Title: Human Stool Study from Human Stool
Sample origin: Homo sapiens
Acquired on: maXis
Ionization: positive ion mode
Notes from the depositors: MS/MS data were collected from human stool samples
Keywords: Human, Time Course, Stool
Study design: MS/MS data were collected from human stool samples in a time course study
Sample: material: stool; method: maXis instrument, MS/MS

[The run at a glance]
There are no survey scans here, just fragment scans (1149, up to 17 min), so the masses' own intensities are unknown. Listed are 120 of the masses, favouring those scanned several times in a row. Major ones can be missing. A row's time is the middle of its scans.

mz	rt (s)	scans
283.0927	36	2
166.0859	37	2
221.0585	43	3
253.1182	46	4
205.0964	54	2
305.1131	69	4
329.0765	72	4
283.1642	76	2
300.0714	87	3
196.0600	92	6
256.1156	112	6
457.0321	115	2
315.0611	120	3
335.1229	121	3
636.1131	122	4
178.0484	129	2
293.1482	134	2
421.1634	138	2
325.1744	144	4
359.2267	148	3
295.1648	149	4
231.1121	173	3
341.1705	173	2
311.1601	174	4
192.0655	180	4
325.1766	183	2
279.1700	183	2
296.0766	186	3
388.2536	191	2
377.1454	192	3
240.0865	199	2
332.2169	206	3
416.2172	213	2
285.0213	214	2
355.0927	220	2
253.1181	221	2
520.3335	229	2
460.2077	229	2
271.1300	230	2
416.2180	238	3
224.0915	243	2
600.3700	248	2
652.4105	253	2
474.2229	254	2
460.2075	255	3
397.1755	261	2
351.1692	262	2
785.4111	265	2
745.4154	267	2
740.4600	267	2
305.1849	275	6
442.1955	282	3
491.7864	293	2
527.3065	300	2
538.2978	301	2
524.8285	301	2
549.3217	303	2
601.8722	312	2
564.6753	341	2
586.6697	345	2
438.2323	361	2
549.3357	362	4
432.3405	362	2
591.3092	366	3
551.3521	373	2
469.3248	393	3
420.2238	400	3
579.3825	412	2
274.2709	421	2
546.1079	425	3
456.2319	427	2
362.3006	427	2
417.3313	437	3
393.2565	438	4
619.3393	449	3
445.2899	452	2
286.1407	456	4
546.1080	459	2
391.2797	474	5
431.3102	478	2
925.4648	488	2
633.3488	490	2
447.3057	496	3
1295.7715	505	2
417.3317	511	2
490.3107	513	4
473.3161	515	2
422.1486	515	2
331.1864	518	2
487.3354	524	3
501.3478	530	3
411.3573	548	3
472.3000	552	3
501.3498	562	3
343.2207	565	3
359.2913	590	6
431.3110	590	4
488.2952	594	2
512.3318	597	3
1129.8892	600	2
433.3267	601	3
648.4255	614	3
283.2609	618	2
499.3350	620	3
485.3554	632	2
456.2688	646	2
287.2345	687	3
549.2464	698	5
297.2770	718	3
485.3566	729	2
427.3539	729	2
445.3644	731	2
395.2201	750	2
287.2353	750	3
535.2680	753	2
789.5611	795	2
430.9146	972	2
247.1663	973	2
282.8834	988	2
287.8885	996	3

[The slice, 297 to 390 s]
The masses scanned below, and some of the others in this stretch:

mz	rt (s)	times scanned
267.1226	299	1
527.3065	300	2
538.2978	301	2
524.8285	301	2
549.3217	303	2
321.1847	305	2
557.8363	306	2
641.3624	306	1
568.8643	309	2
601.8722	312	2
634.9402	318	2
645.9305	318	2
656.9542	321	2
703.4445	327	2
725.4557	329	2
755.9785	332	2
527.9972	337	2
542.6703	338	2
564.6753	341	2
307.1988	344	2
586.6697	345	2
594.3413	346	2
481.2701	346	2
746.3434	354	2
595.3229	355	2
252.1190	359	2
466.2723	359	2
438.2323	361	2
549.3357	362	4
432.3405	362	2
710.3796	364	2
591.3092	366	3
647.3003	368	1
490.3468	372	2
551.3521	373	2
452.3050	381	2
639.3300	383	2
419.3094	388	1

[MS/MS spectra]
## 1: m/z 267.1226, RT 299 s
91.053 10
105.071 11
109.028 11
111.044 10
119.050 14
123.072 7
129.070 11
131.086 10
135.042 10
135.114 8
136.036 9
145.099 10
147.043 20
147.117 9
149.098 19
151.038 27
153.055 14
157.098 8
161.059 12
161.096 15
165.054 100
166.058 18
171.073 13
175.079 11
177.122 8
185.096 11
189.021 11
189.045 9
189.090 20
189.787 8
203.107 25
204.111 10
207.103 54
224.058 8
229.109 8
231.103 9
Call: The ion is C14H19O5+. Estimated probability 0.98.
Assigned peaks:
- 231.103 C14H15O3+ (2 H2O lost)
- 229.109 C11H17O5+ (C3H2 lost)
- 207.103 C12H15O3+ (C2H4O2 lost)
- 203.107 C13H15O2+ (CH2O2 + H2O lost)
- 189.090 C12H13O2+ (C2H6O3 lost)
- 185.096 C13H13O+
- 165.054 C9H9O3+
- 161.096 C11H13O+
- 161.059 C10H9O2+
- 153.055 C8H9O3+
- 151.038 C8H7O3+
- 149.098 C10H13O+
- 147.117 C11H15+
- 147.043 C9H7O2+
- 131.086 C10H11+
- 129.070 C10H9+
- 119.050 C8H7O+
- 111.044 C6H7O2+
- 109.028 C6H5O2+
- 105.071 C8H9+
- 91.053 C7H7+

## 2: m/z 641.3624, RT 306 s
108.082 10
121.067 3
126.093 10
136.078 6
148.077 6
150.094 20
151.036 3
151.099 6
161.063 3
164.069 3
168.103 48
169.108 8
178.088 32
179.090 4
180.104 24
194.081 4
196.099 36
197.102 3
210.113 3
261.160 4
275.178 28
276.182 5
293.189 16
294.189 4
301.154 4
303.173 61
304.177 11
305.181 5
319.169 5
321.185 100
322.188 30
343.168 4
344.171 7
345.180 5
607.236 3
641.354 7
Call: Possibly a dimer of the ion at 321.185. By mass alone: 126.093 C7H12NO+, 108.082 C7H10N+. No formula scored well. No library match.

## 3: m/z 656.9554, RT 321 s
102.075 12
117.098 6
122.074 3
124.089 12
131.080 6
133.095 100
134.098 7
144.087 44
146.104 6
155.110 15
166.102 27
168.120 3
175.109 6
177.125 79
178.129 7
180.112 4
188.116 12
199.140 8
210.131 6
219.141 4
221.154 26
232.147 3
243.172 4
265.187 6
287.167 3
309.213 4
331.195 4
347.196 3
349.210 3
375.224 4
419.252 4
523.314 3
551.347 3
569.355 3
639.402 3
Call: By mass alone: 133.095 C5H13N2O2+, 131.080 C5H11N2O2+. No formula scored well. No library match.

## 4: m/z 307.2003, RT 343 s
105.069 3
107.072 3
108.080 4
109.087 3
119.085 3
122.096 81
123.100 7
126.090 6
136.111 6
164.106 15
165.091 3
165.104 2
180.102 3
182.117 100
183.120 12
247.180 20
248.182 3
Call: Best ion formula, uncertain: C17H27N2O3+. Estimated probability 0.51.
Assigned peaks:
- 247.180 C15H23N2O+ (C2H4O2 lost)
- 182.117 C10H16NO2+
- 164.106 C10H14NO+
- 136.111 C9H14N+
- 126.090 C7H12NO+
- 122.096 C8H12N+
- 108.080 C7H10N+

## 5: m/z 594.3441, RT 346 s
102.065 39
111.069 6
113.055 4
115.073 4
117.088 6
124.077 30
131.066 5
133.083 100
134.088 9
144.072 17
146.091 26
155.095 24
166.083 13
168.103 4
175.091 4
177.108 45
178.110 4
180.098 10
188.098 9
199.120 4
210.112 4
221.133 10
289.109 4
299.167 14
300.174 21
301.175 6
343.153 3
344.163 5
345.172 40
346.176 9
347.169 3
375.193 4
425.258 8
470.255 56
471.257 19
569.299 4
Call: By mass alone: 146.091 C5H12N3O2+, 124.077 C7H10NO+. No formula scored well. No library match.

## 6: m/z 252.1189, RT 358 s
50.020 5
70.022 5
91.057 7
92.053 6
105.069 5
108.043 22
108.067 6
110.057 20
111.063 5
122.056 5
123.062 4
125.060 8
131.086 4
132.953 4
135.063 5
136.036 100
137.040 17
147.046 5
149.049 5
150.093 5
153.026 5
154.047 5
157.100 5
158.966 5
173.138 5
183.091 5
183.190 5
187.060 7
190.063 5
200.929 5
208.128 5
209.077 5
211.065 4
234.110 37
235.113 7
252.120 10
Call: Neutral losses: H2O to 234.110. Ranked ion formulas (unconfirmed): C11H19NNaO4+ 0.10. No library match.

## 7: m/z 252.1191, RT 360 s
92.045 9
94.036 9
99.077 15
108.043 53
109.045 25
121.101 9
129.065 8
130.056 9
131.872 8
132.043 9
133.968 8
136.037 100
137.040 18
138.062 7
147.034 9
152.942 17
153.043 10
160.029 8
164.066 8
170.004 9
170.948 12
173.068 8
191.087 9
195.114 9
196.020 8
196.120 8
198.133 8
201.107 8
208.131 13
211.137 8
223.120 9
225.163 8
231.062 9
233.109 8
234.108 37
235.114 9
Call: Neutral losses: H2O to 234.108, CO2 to 208.131. No formula scored well. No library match.

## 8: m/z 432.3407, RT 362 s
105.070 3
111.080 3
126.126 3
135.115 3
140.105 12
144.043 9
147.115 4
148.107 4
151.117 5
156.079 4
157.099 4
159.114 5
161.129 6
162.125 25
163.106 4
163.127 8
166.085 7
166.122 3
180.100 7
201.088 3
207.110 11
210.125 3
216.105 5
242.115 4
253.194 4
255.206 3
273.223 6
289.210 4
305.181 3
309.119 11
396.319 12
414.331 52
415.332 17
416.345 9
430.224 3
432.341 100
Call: Neutral losses: H2O to 414.331, 2 H2O to 396.319. By mass alone: 163.106 C6H15N2O3+, 148.107 C5H14N3O2+, 126.126 C8H16N+. No formula scored well. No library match.

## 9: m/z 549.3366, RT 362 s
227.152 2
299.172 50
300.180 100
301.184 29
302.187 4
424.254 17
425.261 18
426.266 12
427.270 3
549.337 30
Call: Likely formula C32H44N4O4 ([M+H]+, ion C32H45N4O4+). A better scan would help confirm this. Estimated probability 0.83.
Assigned peaks:
- 426.266 C26H36NO4+
- 425.261 C29H33N2O+
- 299.172 C13H23N4O4+

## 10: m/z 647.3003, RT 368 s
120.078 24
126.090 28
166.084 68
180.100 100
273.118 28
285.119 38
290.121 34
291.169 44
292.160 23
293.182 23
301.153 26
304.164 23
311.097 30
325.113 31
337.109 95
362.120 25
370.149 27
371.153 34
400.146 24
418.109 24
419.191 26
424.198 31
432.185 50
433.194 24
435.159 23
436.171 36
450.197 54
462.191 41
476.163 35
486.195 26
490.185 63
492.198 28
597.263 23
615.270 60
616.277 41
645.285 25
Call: Neutral losses: CH4O to 615.270. No formula scored well. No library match.

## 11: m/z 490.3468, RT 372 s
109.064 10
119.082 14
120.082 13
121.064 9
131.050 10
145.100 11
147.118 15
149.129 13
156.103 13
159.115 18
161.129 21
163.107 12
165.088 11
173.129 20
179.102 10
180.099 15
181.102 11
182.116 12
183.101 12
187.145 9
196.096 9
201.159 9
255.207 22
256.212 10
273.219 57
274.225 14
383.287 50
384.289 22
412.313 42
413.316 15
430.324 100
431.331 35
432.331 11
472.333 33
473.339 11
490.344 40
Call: Best ion formula, uncertain: C29H48NO5+. A better scan would help confirm this. Much of the strong signal is not assigned to this ion.

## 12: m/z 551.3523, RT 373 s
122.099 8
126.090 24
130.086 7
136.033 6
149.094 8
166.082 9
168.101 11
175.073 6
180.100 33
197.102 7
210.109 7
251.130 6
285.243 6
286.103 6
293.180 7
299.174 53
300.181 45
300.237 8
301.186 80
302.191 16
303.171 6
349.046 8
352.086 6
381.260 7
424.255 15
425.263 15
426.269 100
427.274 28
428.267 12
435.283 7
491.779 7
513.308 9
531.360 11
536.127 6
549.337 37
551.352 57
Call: Ranked ion formulas (unconfirmed): C30H51N2O5S+ 0.09. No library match.

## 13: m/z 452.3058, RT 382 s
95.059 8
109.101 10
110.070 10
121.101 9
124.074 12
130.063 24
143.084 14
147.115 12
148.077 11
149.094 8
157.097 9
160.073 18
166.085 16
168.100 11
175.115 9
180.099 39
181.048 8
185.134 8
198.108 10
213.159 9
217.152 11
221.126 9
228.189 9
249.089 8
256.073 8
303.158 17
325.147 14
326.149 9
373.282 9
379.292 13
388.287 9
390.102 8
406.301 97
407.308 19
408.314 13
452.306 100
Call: Neutral losses: CO2 to 408.314, CH2O2 to 406.301. No formula scored well. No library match.

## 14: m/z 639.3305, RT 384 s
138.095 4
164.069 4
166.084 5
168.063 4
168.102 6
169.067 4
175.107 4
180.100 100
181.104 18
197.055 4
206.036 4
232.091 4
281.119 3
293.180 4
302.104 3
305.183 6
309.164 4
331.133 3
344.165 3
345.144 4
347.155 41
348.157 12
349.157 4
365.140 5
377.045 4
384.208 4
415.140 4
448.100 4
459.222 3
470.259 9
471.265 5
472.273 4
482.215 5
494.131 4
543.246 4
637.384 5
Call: Best ion formula, uncertain: C34H47N4O8+. A better scan would help confirm this. Estimated probability 0.65.
Assigned peaks:
- 482.215 C27H32NO7+
- 470.259 C27H36NO6+
- 415.140 C22H23O8+
- 365.140 C22H21O5+
- 168.102 C9H14NO2+

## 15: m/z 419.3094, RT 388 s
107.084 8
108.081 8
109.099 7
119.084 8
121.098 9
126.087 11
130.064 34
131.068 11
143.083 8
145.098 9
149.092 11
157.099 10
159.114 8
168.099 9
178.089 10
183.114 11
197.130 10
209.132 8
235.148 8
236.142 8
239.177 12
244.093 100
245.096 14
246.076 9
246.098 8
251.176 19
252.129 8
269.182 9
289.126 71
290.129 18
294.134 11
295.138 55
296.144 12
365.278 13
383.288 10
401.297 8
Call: Neutral losses: 2 H2O to 383.288, 3 H2O to 365.278. By mass alone: 108.081 C7H10N+. No formula scored well. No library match.

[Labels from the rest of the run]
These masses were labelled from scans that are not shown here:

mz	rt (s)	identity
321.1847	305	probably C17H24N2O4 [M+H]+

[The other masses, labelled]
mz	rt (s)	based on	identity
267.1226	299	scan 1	C14H19O5+
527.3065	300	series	likely a PEG-type polymer or detergent, in a series 44.026 Da apart in neutral mass
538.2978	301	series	likely a PEG-type polymer or detergent, in a series 44.026 Da apart in neutral mass
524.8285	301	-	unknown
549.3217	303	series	likely a PEG-type polymer or detergent, in a series 44.026 Da apart in neutral mass
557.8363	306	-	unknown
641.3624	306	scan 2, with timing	probably [2M+H]+ of the molecule that gives 321.1847 (C17H24N2O4)
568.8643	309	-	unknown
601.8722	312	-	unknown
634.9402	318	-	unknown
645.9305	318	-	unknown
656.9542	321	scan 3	unknown
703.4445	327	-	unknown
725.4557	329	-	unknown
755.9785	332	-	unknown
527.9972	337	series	likely a PEG-type polymer or detergent, in a series 44.026 Da apart in neutral mass
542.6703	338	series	likely a PEG-type polymer or detergent, in a series 44.026 Da apart in neutral mass
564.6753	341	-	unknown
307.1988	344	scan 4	tentatively C17H27N2O3+
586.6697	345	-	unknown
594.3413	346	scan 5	unknown
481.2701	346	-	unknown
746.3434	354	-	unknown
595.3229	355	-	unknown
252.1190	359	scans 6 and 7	unknown
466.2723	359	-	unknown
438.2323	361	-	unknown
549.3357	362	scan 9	probably C32H44N4O4 [M+H]+
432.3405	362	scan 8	unknown
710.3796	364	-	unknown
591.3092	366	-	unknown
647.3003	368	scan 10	unknown
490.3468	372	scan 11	tentatively C29H48NO5+ (the spectrum may be mixed)
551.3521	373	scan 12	unknown
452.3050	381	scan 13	unknown
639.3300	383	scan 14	tentatively C34H47N4O8+
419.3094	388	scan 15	unknown

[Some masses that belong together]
- At 305 s, 2 masses probably come from one molecule, C17H24N2O4: 321.1847 [M+H]+ and 641.3624 [2M+H]+.